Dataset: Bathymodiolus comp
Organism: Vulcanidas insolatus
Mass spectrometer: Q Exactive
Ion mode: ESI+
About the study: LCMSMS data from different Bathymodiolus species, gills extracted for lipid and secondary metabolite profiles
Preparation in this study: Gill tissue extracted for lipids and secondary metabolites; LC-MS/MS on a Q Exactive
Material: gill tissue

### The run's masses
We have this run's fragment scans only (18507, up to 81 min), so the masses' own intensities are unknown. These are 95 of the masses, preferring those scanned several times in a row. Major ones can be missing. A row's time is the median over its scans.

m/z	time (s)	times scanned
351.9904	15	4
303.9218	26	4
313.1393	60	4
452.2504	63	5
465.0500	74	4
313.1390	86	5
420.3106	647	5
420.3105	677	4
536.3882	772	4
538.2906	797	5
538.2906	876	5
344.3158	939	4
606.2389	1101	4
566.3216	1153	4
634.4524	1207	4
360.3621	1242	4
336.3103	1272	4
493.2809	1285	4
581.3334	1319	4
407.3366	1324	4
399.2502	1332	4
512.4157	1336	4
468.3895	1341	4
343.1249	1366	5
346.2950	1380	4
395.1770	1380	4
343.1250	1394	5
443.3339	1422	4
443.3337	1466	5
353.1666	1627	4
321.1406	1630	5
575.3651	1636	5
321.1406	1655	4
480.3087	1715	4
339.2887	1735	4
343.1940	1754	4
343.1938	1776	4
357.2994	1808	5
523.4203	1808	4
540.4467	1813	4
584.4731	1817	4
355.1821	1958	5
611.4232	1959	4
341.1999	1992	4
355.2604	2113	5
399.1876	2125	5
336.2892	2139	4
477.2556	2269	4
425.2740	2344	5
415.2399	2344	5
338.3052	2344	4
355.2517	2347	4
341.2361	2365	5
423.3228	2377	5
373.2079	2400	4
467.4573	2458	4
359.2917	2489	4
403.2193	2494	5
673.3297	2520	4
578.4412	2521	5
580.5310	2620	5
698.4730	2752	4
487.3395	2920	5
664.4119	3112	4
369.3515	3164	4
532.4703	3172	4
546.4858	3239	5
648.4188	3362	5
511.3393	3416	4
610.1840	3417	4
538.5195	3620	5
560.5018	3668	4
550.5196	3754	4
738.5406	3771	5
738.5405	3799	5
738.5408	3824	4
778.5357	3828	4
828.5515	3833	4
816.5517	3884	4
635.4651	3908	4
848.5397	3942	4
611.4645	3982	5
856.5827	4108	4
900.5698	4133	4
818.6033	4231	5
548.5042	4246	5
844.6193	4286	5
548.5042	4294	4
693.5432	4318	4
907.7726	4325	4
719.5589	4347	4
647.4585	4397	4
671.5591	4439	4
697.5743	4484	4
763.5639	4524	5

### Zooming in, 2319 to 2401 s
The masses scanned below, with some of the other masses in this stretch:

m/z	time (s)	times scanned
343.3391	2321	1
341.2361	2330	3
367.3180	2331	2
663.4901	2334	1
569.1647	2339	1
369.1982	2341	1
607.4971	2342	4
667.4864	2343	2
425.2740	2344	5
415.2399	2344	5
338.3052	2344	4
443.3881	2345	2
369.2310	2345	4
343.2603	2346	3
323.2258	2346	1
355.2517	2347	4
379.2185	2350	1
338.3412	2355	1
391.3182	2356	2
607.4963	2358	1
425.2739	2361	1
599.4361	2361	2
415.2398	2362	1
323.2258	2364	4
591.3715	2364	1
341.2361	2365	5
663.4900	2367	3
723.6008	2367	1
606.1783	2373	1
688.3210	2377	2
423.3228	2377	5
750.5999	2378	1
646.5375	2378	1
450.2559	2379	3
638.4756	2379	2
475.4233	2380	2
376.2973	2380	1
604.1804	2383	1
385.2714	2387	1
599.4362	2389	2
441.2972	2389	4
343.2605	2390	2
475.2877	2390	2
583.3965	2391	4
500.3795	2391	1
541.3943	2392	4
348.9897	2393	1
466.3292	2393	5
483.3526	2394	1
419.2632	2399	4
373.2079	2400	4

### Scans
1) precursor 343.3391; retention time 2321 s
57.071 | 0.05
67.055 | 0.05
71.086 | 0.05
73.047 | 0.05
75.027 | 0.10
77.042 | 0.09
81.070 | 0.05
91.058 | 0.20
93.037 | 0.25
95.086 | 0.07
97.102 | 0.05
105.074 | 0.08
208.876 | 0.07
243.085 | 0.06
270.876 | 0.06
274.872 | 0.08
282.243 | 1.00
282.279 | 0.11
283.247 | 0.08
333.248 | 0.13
By mass alone: 97.102 C7H13+, 95.086 C7H11+, 81.070 C6H9+, 71.086 C5H11+, 67.055 C5H7+. No confident formula. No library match.

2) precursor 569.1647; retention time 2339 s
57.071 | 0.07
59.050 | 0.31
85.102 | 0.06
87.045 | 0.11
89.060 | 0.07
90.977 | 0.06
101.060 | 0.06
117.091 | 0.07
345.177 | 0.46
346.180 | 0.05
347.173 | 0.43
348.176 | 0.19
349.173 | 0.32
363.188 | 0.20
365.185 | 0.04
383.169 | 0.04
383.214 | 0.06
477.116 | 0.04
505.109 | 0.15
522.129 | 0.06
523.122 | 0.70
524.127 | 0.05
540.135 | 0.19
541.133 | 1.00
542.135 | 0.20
By mass alone: 117.091 C6H13O2+, 101.060 C5H9O2+, 89.060 C4H9O2+, 87.045 C4H7O2+, 85.102 C6H13+, 57.071 C4H9+. No confident formula. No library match.

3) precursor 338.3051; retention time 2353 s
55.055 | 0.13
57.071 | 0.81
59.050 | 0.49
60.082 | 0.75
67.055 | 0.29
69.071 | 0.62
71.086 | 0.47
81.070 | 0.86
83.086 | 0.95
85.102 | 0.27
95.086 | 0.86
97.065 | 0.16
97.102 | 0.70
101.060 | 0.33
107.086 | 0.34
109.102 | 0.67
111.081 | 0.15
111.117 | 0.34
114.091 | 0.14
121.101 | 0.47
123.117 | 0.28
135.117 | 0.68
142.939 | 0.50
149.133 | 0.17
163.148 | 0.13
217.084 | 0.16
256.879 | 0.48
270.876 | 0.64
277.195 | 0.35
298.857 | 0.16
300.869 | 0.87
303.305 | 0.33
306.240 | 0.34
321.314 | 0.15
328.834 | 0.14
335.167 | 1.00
Composition C21H40NO2+; not identified further. Estimated probability 0.96.
Fragment ions:
  163.148 C12H19+
  149.133 C11H17+
  135.117 C10H15+
  123.117 C9H15+
  121.101 C9H13+
  111.117 C8H15+
  111.081 C7H11O+
  109.102 C8H13+
  107.086 C8H11+
  101.060 C5H9O2+
  97.102 C7H13+
  97.065 C6H9O+
  95.086 C7H11+
  85.102 C6H13+
  83.086 C6H11+
  81.070 C6H9+
  71.086 C5H11+
  69.071 C5H9+
  67.055 C5H7+
  59.050 C3H7O+
  57.071 C4H9+
  55.055 C4H7+

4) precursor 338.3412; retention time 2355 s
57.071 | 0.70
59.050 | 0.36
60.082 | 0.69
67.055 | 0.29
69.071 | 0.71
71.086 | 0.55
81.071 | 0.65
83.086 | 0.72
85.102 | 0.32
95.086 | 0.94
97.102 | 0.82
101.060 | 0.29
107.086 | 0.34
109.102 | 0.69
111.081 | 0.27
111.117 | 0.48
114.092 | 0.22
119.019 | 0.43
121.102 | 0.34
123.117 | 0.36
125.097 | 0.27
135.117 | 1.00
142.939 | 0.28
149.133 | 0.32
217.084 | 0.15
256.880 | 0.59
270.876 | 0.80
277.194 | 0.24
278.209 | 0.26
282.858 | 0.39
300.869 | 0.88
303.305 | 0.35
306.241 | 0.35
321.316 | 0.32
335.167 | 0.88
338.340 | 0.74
Mass differences fit NH3 to 321.316, H2O + NH3 to 303.305. By mass alone: 135.117 C10H15+, 125.097 C8H13O+, 123.117 C9H15+, 121.102 C9H13+, 114.092 C6H12NO+, 111.117 C8H15+, 111.081 C7H11O+, 109.102 C8H13+, 107.086 C8H11+, 101.060 C5H9O2+, 97.102 C7H13+, 95.086 C7H11+, 85.102 C6H13+, 83.086 C6H11+, 81.071 C6H9+, 71.086 C5H11+, 69.071 C5H9+, 67.055 C5H7+, 60.082 C3H10N+, 59.050 C3H7O+. No confident formula. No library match.

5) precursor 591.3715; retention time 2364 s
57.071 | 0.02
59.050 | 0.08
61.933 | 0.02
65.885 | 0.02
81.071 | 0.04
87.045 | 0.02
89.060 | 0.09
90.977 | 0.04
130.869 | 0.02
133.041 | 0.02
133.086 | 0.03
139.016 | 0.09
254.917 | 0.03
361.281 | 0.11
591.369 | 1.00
By mass alone: 133.086 C6H13O3+, 89.060 C4H9O2+, 87.045 C4H7O2+, 81.071 C6H9+, 59.050 C3H7O+, 57.071 C4H9+. Often a marker: 133.086 (polyethylene glycol unit), 89.060 (polyethylene glycol unit); isomers are possible. No confident formula. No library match.

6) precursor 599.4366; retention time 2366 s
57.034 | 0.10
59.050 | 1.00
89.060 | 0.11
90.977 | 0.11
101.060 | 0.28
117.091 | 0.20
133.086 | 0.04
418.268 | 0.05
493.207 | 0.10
[M+H]+ of C30H62O11; a weak lead is CC(O)COC(C)COC(C)COC(C)COC(C)COCC(C)OCC(C)OCC(C)OCC(C)OCC(C)O or something close to it. Estimated probability 0.52.
Fragment ions:
  133.086 C6H13O3+
  117.091 C6H13O2+
  101.060 C5H9O2+
  89.060 C4H9O2+
  59.050 C3H7O+
  57.034 C3H5O+

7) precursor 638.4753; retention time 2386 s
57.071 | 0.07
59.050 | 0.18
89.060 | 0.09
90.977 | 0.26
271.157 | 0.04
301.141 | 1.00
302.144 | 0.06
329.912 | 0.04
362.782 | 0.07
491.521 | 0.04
Formula candidates: C33H69NO8P+, score 0.58. Top candidate: [M+H]+ of C33H68NO8P. If C33H69NO8P+: peaks explained: 301.141 C11H26O7P+, 59.050 C3H7O+, 57.071 C4H9+. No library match.

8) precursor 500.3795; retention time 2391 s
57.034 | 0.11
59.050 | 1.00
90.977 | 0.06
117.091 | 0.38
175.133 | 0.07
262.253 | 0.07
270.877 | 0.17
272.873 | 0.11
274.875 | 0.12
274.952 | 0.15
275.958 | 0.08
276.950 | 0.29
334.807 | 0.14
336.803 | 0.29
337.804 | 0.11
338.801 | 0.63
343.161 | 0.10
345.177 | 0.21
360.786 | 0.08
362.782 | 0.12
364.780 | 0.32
Composition C24H54NO9+; not identified further. This ion alone may not settle the call. Some main peaks are unassigned, so the spectrum may be mixed.

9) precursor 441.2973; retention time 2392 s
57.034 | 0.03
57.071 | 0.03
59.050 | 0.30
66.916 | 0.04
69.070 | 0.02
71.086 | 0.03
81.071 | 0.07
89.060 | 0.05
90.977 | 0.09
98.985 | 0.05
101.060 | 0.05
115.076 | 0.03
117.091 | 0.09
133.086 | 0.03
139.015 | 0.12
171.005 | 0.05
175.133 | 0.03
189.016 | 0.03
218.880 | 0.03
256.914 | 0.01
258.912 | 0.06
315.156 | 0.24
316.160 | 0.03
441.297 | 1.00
[M+Na]+ of C26H42O4; a weak lead is Diisononyl phthalate, CC(C)CCCCCCOC(=O)c1ccccc1C(=O)OCCCCCCC(C)C or something close to it. Estimated probability 0.56.
Fragment ions:
  441.297 precursor
  189.016 C8H6NaO4+
  175.133 C9H19O3+
  117.091 C6H13O2+
  115.076 C6H11O2+
  101.060 C5H9O2+
  81.071 C6H9+
  71.086 C5H11+
  69.070 C5H9+
  59.050 C3H7O+
  57.071 C4H9+
  57.034 C3H5O+

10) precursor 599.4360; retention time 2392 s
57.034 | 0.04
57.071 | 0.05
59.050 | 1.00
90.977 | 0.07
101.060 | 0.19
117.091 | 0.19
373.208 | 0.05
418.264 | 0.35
[M+H]+ of C30H62O11; a weak lead is CC(O)COC(C)COC(C)COC(C)COC(C)COCC(C)OCC(C)OCC(C)OCC(C)OCC(C)O or something close to it. Estimated probability 0.52.
Fragment ions:
  373.208 C15H33O10+
  117.091 C6H13O2+
  101.060 C5H9O2+
  59.050 C3H7O+
  57.071 C4H9+
  57.034 C3H5O+

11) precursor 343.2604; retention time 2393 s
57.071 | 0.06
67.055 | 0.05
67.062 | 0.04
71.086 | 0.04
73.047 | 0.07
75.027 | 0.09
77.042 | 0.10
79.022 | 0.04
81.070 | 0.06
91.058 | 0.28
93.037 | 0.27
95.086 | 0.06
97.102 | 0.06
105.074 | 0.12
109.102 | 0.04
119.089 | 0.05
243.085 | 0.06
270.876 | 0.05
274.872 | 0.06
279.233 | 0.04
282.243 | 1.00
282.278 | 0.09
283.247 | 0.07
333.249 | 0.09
Best ion formula, uncertain: C18H35N2O4+. Estimated probability 0.73.
Fragment ions:
  282.243 C17H32NO2+
  109.102 C8H13+
  97.102 C7H13+
  95.086 C7H11+
  81.070 C6H9+
  71.086 C5H11+
  67.055 C5H7+
  57.071 C4H9+

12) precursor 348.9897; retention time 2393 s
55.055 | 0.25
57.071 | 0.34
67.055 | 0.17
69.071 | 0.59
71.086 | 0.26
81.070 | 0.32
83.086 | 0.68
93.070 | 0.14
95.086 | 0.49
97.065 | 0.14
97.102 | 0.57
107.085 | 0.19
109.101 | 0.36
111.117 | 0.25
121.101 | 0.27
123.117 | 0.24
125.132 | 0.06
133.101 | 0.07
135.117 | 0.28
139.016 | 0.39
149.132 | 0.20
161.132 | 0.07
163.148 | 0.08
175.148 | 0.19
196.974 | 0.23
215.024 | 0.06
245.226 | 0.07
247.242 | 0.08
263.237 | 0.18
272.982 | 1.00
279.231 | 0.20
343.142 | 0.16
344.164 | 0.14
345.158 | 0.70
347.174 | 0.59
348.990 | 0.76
Best ion formula, uncertain: C9H18Cl3NaO4P+. A better scan would help confirm this. Estimated probability 0.70.
Fragment ions:
  348.990 precursor
  272.982 C6H13Cl2NaO4P+
  125.132 C9H17+
  123.117 C9H15+
  121.101 C9H13+
  111.117 C8H15+
  109.101 C8H13+
  107.085 C8H11+
  97.102 C7H13+
  97.065 C6H9O+
  95.086 C7H11+
  93.070 C7H9+
  83.086 C6H11+
  81.070 C6H9+
  71.086 C5H11+
  69.071 C5H9+
  67.055 C5H7+
  57.071 C4H9+
  55.055 C4H7+

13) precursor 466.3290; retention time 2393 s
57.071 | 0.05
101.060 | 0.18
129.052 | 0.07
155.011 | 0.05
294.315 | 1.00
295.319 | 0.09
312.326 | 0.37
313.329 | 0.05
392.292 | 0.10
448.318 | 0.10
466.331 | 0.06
Ion C23H49NO6P+, likely [M+H]+ of C23H48NO6P; structure open. Estimated probability 0.96. Likely class: Glycerophospholipids.
Fragment ions:
  466.331 precursor
  294.315 C20H40N+
  155.011 C3H8O5P+
  101.060 C5H9O2+
  57.071 C4H9+

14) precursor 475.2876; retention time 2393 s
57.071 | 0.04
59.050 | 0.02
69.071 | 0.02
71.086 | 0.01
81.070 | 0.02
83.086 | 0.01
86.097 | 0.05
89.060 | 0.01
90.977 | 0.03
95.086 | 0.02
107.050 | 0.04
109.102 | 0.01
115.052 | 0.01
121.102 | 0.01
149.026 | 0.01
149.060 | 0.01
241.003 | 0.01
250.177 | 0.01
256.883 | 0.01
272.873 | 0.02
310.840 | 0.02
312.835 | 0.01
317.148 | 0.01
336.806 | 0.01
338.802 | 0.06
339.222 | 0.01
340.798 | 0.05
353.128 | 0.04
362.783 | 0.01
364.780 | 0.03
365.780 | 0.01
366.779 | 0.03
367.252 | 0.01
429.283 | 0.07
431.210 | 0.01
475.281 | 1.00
Mass differences fit CH2O2 to 429.283. By mass alone: 121.102 C9H13+, 109.102 C8H13+, 107.050 C7H7O+, 95.086 C7H11+, 89.060 C4H9O2+, 86.097 C5H12N+, 83.086 C6H11+, 81.070 C6H9+, 71.086 C5H11+, 69.071 C5H9+. Often a marker: 89.060 (polyethylene glycol unit), 86.097 (leucine or isoleucine immonium); isomers are possible. No confident formula. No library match.

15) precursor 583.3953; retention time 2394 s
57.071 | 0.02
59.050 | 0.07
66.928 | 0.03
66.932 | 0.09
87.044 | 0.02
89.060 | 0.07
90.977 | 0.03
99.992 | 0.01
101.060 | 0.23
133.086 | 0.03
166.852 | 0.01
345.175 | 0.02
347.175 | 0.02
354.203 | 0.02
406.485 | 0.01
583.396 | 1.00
By mass alone: 101.060 C5H9O2+, 89.060 C4H9O2+, 87.044 C4H7O2+, 59.050 C3H7O+, 57.071 C4H9+. Often a marker: 89.060 (polyethylene glycol unit); isomers are possible. No confident formula. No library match.

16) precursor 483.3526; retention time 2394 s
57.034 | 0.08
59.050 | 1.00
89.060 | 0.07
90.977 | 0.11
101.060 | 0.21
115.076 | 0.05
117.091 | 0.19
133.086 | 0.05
[M+H]+ of C24H50O9; probably PPG (8), CC(O)COC(C)COC(C)COC(C)COC(C)COC(C)COC(C)COC(C)CO or a near isomer. Estimated probability 0.79.
Chance of each structure for C24H50O9 [M+H]+:
  22% PPG (8), CC(O)COC(C)COC(C)COC(C)COC(C)COC(C)COC(C)COC(C)CO
  13% CC(O)COC(C)COC(C)COC(C)COCC(C)OCC(C)OCC(C)OCC(C)O
  65% none of these
Fragment ions:
  133.086 C6H13O3+
  117.091 C6H13O2+
  115.076 C6H11O2+
  101.060 C5H9O2+
  89.060 C4H9O2+
  59.050 C3H7O+
  57.034 C3H5O+

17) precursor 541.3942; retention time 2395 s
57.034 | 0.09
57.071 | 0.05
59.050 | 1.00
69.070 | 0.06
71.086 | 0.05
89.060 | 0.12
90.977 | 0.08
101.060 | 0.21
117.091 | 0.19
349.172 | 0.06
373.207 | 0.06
Tentatively PPG (9), CC(O)COC(C)COC(C)COC(C)COC(C)COC(C)COC(C)COC(C)COC(C)CO (C27H56O10, [M+H]+). Estimated probability 0.62.
Chance of each structure for C27H56O10 [M+H]+:
  62% PPG (9), CC(O)COC(C)COC(C)COC(C)COC(C)COC(C)COC(C)COC(C)COC(C)CO
  38% none of these
Fragment ions:
  373.207 C15H33O10+
  117.091 C6H13O2+
  101.060 C5H9O2+
  89.060 C4H9O2+
  71.086 C5H11+
  69.070 C5H9+
  59.050 C3H7O+
  57.071 C4H9+
  57.034 C3H5O+

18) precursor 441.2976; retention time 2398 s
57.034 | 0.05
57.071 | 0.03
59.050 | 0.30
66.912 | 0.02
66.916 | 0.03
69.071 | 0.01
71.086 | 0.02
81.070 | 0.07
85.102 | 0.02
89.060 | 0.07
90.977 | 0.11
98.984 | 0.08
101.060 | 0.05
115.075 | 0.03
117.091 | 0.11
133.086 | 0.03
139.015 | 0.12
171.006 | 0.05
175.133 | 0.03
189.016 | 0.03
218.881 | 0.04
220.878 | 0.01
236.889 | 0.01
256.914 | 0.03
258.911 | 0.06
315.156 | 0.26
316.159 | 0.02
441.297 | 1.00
[M+Na]+ of C26H42O4; a weak lead is Diisononyl phthalate, CC(C)CCCCCCOC(=O)c1ccccc1C(=O)OCCCCCCC(C)C or something close to it. Estimated probability 0.55.
Fragment ions:
  441.297 precursor
  189.016 C8H6NaO4+
  175.133 C9H19O3+
  117.091 C6H13O2+
  115.075 C6H11O2+
  101.060 C5H9O2+
  85.102 C6H13+
  81.070 C6H9+
  71.086 C5H11+
  69.071 C5H9+
  59.050 C3H7O+
  57.071 C4H9+
  57.034 C3H5O+

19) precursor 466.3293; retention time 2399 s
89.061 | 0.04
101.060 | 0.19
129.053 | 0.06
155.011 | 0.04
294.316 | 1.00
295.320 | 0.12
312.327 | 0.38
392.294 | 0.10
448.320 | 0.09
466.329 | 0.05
Ion C23H49NO6P+, likely [M+H]+ of C23H48NO6P; structure open. Estimated probability 0.96. Likely class: Glycerophospholipids.
Fragment ions:
  466.329 precursor
  448.320 C23H47NO5P+
  392.294 C20H43NO4P+
  312.327 C20H42NO+
  294.316 C20H40N+
  155.011 C3H8O5P+
  101.060 C5H9O2+

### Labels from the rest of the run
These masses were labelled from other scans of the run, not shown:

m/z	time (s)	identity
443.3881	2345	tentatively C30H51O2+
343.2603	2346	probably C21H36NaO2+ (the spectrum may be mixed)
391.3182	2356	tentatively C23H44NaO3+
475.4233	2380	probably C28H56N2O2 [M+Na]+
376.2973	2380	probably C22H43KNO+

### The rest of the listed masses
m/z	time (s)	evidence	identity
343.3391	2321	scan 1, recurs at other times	unknown (perhaps background, or a peak's tail)
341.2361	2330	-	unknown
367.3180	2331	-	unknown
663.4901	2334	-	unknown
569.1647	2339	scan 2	unknown
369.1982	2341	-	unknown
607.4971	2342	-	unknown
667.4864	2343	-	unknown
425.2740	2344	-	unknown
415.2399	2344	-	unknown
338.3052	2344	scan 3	C21H40NO2+
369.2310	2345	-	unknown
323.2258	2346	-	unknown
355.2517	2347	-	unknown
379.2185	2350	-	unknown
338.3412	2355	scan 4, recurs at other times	unknown (perhaps background, or a peak's tail)
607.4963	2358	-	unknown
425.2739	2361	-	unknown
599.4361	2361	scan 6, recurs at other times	tentatively CC(O)COC(C)COC(C)COC(C)COC(C)COCC(C)OCC(C)OCC(C)OCC(C)OCC(C)O or an isomer, C30H62O11 [M+H]+, usually a lab contaminant (perhaps background, or a peak's tail)
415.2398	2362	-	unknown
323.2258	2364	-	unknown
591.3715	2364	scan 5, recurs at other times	unknown (perhaps background, or a peak's tail)
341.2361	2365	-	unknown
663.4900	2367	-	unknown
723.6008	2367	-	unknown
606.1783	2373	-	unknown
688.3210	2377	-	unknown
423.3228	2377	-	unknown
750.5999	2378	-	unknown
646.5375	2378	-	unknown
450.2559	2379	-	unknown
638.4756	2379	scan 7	unknown
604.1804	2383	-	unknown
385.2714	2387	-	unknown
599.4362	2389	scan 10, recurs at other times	tentatively CC(O)COC(C)COC(C)COC(C)COC(C)COCC(C)OCC(C)OCC(C)OCC(C)OCC(C)O or an isomer, C30H62O11 [M+H]+, usually a lab contaminant (perhaps background, or a peak's tail)
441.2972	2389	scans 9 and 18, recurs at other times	tentatively Diisononyl phthalate or an isomer, C26H42O4 [M+Na]+, usually a lab contaminant (perhaps background, or a peak's tail)
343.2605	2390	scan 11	tentatively C18H35N2O4+
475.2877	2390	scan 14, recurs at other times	unknown (perhaps background, or a peak's tail)
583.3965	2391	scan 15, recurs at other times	unknown (perhaps background, or a peak's tail)
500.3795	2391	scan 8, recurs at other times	probably C24H54NO9+ (the spectrum may be mixed) (perhaps background, or a peak's tail)
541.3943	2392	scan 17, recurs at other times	tentatively PPG (9), C27H56O10 [M+H]+, usually a lab contaminant (perhaps background, or a peak's tail)
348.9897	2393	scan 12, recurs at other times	tentatively C9H18Cl3NaO4P+ (perhaps background, or a peak's tail)
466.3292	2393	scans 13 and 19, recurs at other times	probably C23H48NO6P [M+H]+ (perhaps background, or a peak's tail)
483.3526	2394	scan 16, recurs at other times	likely PPG (8) or an isomer, C24H50O9 [M+H]+, usually a lab contaminant (perhaps background, or a peak's tail)
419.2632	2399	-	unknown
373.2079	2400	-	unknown